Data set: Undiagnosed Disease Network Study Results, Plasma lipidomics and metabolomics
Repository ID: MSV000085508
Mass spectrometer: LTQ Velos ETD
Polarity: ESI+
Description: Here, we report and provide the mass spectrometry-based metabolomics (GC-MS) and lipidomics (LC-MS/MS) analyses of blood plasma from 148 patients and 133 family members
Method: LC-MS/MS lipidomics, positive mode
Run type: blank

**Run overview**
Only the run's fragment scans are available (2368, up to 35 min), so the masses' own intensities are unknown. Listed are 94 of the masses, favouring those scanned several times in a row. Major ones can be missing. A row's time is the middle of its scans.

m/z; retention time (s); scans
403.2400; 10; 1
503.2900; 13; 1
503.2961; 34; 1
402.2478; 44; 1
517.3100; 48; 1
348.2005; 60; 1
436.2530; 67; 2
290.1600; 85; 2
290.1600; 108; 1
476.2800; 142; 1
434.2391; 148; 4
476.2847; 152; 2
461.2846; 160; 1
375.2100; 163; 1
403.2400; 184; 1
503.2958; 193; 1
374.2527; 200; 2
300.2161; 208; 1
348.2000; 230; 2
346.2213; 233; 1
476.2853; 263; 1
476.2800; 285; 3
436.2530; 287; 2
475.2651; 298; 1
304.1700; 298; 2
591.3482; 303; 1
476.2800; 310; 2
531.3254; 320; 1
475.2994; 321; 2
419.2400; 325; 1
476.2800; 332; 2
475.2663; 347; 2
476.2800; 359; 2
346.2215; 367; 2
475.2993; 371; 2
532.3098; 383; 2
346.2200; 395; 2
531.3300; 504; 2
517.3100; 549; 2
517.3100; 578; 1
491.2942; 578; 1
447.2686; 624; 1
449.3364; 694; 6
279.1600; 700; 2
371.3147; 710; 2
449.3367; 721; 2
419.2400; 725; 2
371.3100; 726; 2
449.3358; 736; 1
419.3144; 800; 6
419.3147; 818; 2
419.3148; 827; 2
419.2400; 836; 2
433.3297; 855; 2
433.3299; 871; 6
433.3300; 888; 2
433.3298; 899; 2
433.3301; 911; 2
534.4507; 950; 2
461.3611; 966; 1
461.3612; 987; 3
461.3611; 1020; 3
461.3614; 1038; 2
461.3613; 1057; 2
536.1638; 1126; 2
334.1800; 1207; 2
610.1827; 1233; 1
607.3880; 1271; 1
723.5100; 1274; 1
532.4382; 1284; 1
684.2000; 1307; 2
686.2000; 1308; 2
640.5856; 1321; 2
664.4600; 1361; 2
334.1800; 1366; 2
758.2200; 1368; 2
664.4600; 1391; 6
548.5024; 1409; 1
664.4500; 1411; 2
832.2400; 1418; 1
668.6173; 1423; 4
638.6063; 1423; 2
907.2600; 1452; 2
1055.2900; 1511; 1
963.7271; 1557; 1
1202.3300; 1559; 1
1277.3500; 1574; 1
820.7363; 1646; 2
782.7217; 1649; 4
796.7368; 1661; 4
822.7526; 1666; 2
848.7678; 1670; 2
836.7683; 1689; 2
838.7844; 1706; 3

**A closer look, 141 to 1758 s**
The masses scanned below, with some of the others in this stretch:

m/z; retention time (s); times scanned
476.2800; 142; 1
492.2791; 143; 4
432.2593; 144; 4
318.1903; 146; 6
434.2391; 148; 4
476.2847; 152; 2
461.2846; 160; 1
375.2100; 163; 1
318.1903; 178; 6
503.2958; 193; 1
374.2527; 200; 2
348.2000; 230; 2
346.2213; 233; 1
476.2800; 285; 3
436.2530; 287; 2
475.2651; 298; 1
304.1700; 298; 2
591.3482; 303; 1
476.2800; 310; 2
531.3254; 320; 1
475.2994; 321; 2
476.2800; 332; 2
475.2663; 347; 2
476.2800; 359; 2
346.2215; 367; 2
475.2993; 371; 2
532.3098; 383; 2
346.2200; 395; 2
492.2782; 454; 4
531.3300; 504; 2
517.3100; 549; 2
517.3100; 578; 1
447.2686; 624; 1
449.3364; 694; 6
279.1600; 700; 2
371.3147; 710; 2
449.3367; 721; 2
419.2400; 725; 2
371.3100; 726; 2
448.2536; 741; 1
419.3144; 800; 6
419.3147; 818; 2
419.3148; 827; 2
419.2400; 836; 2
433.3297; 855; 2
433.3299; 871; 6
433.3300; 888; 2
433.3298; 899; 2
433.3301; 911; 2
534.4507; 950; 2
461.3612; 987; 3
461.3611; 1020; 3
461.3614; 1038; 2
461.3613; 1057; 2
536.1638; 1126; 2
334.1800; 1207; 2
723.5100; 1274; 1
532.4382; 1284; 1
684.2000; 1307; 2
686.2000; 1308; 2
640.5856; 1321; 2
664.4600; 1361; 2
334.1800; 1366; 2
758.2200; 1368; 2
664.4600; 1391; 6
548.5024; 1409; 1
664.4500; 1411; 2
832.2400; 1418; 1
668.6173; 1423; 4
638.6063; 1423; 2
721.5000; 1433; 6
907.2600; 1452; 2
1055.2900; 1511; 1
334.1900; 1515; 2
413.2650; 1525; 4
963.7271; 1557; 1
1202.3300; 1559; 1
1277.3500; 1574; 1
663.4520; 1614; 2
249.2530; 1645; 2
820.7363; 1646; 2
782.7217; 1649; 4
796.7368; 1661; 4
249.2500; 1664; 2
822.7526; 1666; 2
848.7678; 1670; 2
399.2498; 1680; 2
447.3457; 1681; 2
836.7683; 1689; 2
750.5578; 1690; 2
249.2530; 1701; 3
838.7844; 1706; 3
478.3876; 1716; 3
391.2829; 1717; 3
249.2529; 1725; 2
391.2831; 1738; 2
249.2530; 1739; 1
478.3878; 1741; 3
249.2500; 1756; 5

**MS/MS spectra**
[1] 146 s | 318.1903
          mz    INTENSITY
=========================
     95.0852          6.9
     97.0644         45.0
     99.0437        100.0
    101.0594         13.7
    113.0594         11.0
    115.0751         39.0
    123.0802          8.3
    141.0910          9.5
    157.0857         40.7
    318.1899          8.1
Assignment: The ion is C15H28NO6+. (p = 0.99).
Assigned peaks:
95.0852: C7H11+
97.0644: C6H9O+
99.0437: C5H7O2+
101.0594: C5H9O2+
113.0594: C6H9O2+
115.0751: C6H11O2+
123.0802: C8H11O+ (loss of C7H17NO5)
141.0910: C8H13O2+ (loss of C7H15NO4)
157.0857: C8H13O3+ (loss of C7H15NO3)
318.1899: C15H28NO6+ precursor

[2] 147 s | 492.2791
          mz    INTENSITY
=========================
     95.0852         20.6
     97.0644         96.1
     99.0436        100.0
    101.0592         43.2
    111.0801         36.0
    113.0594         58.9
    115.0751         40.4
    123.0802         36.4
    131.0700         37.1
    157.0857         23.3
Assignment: The ion is C23H42NO10+. (p = 0.95).
Assigned peaks:
95.0852: C7H11+
97.0644: C6H9O+
99.0436: C5H7O2+
101.0592: C5H9O2+
111.0801: C7H11O+
113.0594: C6H9O2+
115.0751: C6H11O2+
123.0802: C8H11O+
131.0700: C6H11O3+
157.0857: C8H13O3+

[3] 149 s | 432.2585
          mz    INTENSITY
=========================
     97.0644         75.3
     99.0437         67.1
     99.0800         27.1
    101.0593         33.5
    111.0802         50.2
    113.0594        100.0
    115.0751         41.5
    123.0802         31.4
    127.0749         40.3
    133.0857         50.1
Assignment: Ion C21H38NO8+; neutral C21H34O8, RDBE 5; structure open.
Assigned peaks:
97.0644: C6H9O+
99.0437: C5H7O2+
99.0800: C6H11O+
101.0593: C5H9O2+
111.0802: C7H11O+
113.0594: C6H9O2+
115.0751: C6H11O2+
123.0802: C8H11O+
127.0749: C7H11O2+
133.0857: C6H13O3+

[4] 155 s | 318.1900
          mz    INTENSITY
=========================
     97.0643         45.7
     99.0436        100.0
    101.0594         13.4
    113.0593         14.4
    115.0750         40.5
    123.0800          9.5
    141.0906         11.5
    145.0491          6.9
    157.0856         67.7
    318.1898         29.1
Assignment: Likely formula C15H24O6 ([M+NH4]+, ion C15H28NO6+). (p = 0.93).
Assigned peaks:
97.0643: C6H9O+
99.0436: C5H7O2+
101.0594: C5H9O2+
113.0593: C6H9O2+
115.0750: C6H11O2+
123.0800: C8H11O+ (loss of C7H17NO5)
141.0906: C8H13O2+ (loss of C7H15NO4)
145.0491: C6H9O4+ (loss of C9H19NO2)
157.0856: C8H13O3+ (loss of C7H15NO3)
318.1898: C15H28NO6+ precursor

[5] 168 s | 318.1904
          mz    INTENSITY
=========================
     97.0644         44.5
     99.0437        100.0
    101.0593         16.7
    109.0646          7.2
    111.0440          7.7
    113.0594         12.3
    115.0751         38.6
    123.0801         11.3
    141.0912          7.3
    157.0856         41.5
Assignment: The ion is C15H28NO6+. (p = 0.99).
Assigned peaks:
97.0644: C6H9O+
99.0437: C5H7O2+
101.0593: C5H9O2+
109.0646: C7H9O+
111.0440: C6H7O2+
113.0594: C6H9O2+
115.0751: C6H11O2+
123.0801: C8H11O+ (loss of C7H17NO5)
141.0912: C8H13O2+ (loss of C7H15NO4)
157.0856: C8H13O3+ (loss of C7H15NO3)

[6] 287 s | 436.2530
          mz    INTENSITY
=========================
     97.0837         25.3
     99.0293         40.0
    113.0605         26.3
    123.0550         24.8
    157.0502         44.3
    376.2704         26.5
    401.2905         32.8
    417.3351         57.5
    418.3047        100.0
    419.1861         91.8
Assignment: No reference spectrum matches. No formula scored well. By mass alone: 157.0502 C8H5N4+, 123.0550 C6H7N2O+.

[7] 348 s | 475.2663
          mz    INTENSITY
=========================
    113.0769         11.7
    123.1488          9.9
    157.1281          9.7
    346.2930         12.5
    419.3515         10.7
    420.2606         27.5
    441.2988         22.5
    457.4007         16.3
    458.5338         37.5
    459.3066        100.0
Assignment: Tentative composition C25H40NaO7+. A better scan would help confirm this. Much of the strong signal is not assigned to this ion.

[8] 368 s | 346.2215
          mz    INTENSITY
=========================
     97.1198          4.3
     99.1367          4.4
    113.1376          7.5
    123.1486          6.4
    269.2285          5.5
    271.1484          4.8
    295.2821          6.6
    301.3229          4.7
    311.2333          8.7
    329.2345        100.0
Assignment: The ion is C17H32NO6+. A better scan would help confirm this. Much of the strong signal is not assigned to this ion.

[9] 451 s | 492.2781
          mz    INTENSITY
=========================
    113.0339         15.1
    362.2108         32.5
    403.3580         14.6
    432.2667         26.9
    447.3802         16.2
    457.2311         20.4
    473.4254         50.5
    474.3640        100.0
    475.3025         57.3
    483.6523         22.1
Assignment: The ion is C23H42NO10+. A better scan would help confirm this.

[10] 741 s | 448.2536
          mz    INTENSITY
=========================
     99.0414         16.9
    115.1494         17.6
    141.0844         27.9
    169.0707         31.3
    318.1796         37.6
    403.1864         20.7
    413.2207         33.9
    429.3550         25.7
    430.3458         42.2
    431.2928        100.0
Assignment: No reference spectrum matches. No formula scored well.

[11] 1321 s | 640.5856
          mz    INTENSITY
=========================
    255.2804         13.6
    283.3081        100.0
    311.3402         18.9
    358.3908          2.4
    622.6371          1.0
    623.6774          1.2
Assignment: The ion is C39H78NO5+. A better scan would help confirm this. Much of the strong signal is not assigned to this ion.

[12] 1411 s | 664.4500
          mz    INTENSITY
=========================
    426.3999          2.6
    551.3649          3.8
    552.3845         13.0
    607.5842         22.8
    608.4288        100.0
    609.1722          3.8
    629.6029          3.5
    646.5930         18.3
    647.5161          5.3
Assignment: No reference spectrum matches. Tentative formulas, best first: C32H68NNaO9P+ 0.32.

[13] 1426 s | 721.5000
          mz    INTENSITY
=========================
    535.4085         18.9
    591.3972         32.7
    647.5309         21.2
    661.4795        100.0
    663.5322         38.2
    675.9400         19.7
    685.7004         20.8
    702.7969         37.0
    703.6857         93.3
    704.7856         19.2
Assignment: Tentative composition C38H74O10P+. A better scan would help confirm this.

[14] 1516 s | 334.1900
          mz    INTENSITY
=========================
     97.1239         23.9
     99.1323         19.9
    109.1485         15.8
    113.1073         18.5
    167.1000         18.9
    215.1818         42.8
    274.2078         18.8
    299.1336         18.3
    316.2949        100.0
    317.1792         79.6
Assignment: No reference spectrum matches. No formula scored well. By mass alone: 113.1073 C6H13N2+.

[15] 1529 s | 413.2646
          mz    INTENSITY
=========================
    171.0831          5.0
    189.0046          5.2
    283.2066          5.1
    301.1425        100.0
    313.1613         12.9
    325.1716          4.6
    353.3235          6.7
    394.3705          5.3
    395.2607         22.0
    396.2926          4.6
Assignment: The ion is C24H38NaO4+. A better scan would help confirm this.

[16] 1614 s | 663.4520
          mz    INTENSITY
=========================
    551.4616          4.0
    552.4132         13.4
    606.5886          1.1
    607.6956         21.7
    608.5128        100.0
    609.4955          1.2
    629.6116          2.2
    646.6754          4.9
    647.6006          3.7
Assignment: The ion is C42H64O4P+. A better scan would help confirm this. Much of the strong signal is not assigned to this ion.

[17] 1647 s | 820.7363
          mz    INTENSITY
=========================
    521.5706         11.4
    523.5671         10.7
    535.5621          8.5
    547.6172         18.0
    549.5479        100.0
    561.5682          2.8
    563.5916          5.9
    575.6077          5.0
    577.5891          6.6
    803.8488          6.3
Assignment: The ion is C51H98NO6+. (p = 0.98). Class: Glycerolipids. A better scan would help confirm this.
Assigned peaks:
547.6172: C39H79+
577.5891: C39H77O2+

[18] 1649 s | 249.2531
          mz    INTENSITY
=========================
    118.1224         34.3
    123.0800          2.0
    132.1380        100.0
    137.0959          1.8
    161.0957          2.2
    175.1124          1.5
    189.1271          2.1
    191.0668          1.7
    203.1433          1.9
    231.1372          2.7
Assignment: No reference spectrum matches. No formula scored well. By mass alone: 132.1380 C7H18NO+, 118.1224 C6H16NO+.

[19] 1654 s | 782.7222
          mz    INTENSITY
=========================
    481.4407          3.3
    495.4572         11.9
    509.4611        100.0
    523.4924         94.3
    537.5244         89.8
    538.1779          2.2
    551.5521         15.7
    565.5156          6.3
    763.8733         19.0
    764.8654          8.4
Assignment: The ion is C48H96NO6+.

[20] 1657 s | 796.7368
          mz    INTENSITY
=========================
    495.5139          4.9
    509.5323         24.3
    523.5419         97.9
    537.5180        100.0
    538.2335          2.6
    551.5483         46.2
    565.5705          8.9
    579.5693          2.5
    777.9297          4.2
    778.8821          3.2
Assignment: The ion is C49H98NO6+. A better scan would help confirm this.

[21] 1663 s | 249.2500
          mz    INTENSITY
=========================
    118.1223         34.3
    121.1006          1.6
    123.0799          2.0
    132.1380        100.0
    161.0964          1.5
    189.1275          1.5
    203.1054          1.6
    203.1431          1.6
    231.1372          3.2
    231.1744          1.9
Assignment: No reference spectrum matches. No formula scored well.

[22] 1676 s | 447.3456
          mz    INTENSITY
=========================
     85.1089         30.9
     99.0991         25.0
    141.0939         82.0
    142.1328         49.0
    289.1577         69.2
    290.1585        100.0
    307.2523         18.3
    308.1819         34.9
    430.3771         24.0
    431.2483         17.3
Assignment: Tentative composition C28H47O4+. A better scan would help confirm this. Much of the strong signal is not assigned to this ion.

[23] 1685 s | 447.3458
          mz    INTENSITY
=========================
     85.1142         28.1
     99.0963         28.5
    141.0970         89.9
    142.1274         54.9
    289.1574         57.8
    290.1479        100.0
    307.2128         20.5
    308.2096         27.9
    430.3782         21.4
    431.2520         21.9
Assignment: Tentative composition C28H47O4+. A better scan would help confirm this. Much of the strong signal is not assigned to this ion.

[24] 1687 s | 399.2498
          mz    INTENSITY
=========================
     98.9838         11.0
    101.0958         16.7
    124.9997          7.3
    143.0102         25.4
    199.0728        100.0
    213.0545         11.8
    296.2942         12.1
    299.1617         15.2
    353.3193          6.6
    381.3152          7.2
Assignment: [M+H]+ of C18H39O7P, probably Tri(butoxyethyl)phosphate, CCCCOCCOP(=O)(OCCOCCCC)OCCOCCCC. (p = 0.89). Class: Organic phosphoric acids and derivatives.
Ranked candidates for C18H39O7P [M+H]+:
Tri(butoxyethyl)phosphate, CCCCOCCOP(=O)(OCCOCCCC)OCCOCCCC 89%
other 11%
Assigned peaks:
98.9838: H4O4P+
101.0958: C6H13O+ from *CCOCCCC
124.9997: C2H6O4P+
143.0102: C2H8O5P+
199.0728: C6H16O5P+
299.1617: C12H28O6P+ from *OP(=O)(OCCOCCCC)OCCOCCCC

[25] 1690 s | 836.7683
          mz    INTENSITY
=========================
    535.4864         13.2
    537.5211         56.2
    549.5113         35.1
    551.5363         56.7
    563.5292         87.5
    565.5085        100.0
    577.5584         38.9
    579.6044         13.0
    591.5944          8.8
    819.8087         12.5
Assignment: Tentative composition C52H102NO6+.

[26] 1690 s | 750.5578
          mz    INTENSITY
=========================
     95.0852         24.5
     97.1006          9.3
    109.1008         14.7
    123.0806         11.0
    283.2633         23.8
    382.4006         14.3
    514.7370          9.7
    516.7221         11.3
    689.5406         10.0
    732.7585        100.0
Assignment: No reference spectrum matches. No formula scored well. By mass alone: 123.0806 C8H11O+, 109.1008 C8H13+, 97.1006 C7H13+, 95.0852 C7H11+.

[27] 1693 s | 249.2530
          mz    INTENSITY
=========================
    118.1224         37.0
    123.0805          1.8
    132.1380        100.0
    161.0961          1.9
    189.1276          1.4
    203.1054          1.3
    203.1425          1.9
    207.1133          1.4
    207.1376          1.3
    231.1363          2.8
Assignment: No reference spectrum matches. No formula scored well. By mass alone: 132.1380 C7H18NO+, 118.1224 C6H16NO+.

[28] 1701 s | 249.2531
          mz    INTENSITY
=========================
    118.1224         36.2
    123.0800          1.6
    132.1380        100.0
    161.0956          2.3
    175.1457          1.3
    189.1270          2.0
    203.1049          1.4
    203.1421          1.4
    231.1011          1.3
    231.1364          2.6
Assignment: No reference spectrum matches. No formula scored well. By mass alone: 132.1380 C7H18NO+, 118.1224 C6H16NO+.

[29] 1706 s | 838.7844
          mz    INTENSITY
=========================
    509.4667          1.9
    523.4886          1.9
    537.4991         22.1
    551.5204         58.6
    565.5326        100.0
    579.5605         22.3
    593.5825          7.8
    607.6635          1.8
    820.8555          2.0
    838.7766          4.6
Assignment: The ion is C52H104NO6+.

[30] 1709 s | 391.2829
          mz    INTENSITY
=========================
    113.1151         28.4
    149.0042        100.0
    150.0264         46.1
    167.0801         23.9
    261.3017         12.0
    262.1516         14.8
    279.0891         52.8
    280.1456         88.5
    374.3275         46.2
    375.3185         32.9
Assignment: Tentative composition C24H39O4+. A better scan would help confirm this. Much of the strong signal is not assigned to this ion.

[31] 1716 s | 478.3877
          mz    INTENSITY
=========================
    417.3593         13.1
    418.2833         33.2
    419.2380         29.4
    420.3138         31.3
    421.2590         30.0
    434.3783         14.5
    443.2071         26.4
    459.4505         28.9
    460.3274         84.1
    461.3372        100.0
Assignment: Tentative composition C29H52NO4+. A better scan would help confirm this.

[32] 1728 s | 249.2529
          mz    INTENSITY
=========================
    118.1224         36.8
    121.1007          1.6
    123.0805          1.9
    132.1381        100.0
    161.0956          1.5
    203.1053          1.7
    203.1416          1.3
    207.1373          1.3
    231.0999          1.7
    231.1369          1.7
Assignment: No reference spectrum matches. No formula scored well. By mass alone: 132.1381 C7H18NO+, 118.1224 C6H16NO+.

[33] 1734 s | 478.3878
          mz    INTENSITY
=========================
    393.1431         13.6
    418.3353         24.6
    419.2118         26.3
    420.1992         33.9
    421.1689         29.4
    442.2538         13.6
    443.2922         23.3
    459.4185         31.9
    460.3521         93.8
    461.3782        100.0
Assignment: Tentative composition C29H52NO4+. A better scan would help confirm this.

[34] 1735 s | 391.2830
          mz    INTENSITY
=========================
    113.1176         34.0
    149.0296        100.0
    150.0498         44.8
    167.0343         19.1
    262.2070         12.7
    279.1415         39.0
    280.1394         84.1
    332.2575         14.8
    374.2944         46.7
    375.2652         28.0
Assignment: Tentative composition C24H39O4+. A better scan would help confirm this. Much of the strong signal is not assigned to this ion.

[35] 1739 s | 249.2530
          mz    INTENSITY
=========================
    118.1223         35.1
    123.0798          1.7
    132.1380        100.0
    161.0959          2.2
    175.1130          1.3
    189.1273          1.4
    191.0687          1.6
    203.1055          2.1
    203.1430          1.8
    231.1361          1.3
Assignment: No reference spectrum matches. No formula scored well. By mass alone: 132.1380 C7H18NO+, 118.1223 C6H16NO+.

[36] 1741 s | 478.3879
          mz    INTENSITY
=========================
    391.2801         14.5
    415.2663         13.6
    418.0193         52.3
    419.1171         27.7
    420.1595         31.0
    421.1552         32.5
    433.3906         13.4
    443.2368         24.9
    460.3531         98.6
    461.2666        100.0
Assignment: Tentative composition C29H52NO4+. A better scan would help confirm this.

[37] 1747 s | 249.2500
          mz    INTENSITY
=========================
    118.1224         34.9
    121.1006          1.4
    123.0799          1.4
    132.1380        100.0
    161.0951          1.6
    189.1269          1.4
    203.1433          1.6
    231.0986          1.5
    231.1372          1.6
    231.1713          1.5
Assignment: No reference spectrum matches. No formula scored well.

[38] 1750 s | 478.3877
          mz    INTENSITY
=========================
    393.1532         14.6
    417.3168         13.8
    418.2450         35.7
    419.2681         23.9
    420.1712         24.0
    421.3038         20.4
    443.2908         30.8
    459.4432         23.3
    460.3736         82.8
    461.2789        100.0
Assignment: Tentative composition C29H52NO4+. A better scan would help confirm this.

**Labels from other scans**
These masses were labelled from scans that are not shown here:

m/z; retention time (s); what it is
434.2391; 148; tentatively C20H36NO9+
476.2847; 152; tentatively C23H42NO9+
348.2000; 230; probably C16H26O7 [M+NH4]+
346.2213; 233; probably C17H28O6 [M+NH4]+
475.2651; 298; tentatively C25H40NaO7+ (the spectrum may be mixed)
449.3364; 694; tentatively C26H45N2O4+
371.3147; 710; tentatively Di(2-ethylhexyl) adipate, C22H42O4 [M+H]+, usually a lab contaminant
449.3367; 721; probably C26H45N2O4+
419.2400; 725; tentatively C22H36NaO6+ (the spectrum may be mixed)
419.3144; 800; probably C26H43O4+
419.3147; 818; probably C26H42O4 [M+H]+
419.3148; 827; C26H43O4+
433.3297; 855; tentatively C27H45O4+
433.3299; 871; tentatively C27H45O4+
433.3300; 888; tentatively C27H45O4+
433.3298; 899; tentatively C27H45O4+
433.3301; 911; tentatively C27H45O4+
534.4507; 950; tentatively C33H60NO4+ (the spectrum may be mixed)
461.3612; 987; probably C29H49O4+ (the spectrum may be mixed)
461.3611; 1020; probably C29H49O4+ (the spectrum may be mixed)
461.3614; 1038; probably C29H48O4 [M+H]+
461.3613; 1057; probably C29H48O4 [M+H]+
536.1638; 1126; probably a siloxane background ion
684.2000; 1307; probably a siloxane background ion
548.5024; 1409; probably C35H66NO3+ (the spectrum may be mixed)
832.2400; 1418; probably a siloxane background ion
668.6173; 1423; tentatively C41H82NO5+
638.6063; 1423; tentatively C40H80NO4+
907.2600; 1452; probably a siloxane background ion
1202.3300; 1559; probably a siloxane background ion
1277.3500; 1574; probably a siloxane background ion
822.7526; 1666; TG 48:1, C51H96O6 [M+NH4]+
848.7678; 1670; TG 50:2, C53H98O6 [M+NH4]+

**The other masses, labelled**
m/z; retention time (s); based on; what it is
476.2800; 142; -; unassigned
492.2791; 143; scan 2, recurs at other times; C23H42NO10+ (perhaps background, or a peak's tail)
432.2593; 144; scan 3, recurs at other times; C21H38NO8+ (perhaps background, or a peak's tail)
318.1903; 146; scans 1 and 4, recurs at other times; probably C15H24O6 [M+NH4]+ (perhaps background, or a peak's tail)
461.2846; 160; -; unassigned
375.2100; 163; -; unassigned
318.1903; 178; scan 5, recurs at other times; C15H28NO6+ (perhaps background, or a peak's tail)
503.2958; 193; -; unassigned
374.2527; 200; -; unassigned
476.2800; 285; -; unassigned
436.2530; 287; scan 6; unassigned
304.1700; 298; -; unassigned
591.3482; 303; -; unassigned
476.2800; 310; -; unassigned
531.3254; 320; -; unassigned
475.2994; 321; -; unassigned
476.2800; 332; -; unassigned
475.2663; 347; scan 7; tentatively C25H40NaO7+ (the spectrum may be mixed)
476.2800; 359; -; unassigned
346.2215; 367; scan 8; probably C17H32NO6+ (the spectrum may be mixed)
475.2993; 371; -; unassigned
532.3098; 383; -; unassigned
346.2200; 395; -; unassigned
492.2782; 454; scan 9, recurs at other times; probably C23H42NO10+ (perhaps background, or a peak's tail)
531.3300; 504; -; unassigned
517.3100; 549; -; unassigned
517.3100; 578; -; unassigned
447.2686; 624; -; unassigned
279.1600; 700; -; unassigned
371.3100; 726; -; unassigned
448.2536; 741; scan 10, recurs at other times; unassigned (perhaps background, or a peak's tail)
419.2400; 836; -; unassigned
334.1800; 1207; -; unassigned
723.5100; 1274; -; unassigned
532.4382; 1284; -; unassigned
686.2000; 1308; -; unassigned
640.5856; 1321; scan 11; probably C39H78NO5+ (the spectrum may be mixed)
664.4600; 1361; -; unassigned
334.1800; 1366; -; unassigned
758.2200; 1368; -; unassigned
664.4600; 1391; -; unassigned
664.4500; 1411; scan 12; unassigned
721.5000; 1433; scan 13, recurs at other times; tentatively C38H74O10P+ (perhaps background, or a peak's tail)
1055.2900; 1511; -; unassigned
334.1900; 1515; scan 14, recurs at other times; unassigned (perhaps background, or a peak's tail)
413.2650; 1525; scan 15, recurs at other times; probably C24H38NaO4+ (perhaps background, or a peak's tail)
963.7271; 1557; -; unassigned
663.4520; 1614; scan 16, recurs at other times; probably C42H64O4P+ (the spectrum may be mixed) (perhaps background, or a peak's tail)
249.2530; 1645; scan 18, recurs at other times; unassigned (perhaps background, or a peak's tail)
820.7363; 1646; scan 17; probably C51H98NO6+
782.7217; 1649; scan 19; probably C48H96NO6+
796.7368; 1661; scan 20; probably C49H98NO6+
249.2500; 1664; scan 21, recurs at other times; unassigned (perhaps background, or a peak's tail)
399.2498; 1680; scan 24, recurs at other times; likely Tri(butoxyethyl)phosphate, C18H39O7P [M+H]+, usually a lab contaminant (perhaps background, or a peak's tail)
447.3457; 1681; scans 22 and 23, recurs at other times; tentatively C28H47O4+ (the spectrum may be mixed) (perhaps background, or a peak's tail)
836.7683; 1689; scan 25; tentatively C52H102NO6+
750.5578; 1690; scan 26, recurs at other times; unassigned (perhaps background, or a peak's tail)
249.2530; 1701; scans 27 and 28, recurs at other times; unassigned (perhaps background, or a peak's tail)
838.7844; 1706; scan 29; probably C52H104NO6+
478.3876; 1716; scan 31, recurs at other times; tentatively C29H52NO4+ (perhaps background, or a peak's tail)
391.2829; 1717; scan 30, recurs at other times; tentatively C24H39O4+ (the spectrum may be mixed) (perhaps background, or a peak's tail)
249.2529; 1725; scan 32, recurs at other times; unassigned (perhaps background, or a peak's tail)
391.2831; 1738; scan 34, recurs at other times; tentatively C24H39O4+ (the spectrum may be mixed) (perhaps background, or a peak's tail)
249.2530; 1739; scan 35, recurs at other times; unassigned (perhaps background, or a peak's tail)
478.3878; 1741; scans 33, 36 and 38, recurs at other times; tentatively C29H52NO4+ (perhaps background, or a peak's tail)
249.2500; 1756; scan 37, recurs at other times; unassigned (perhaps background, or a peak's tail)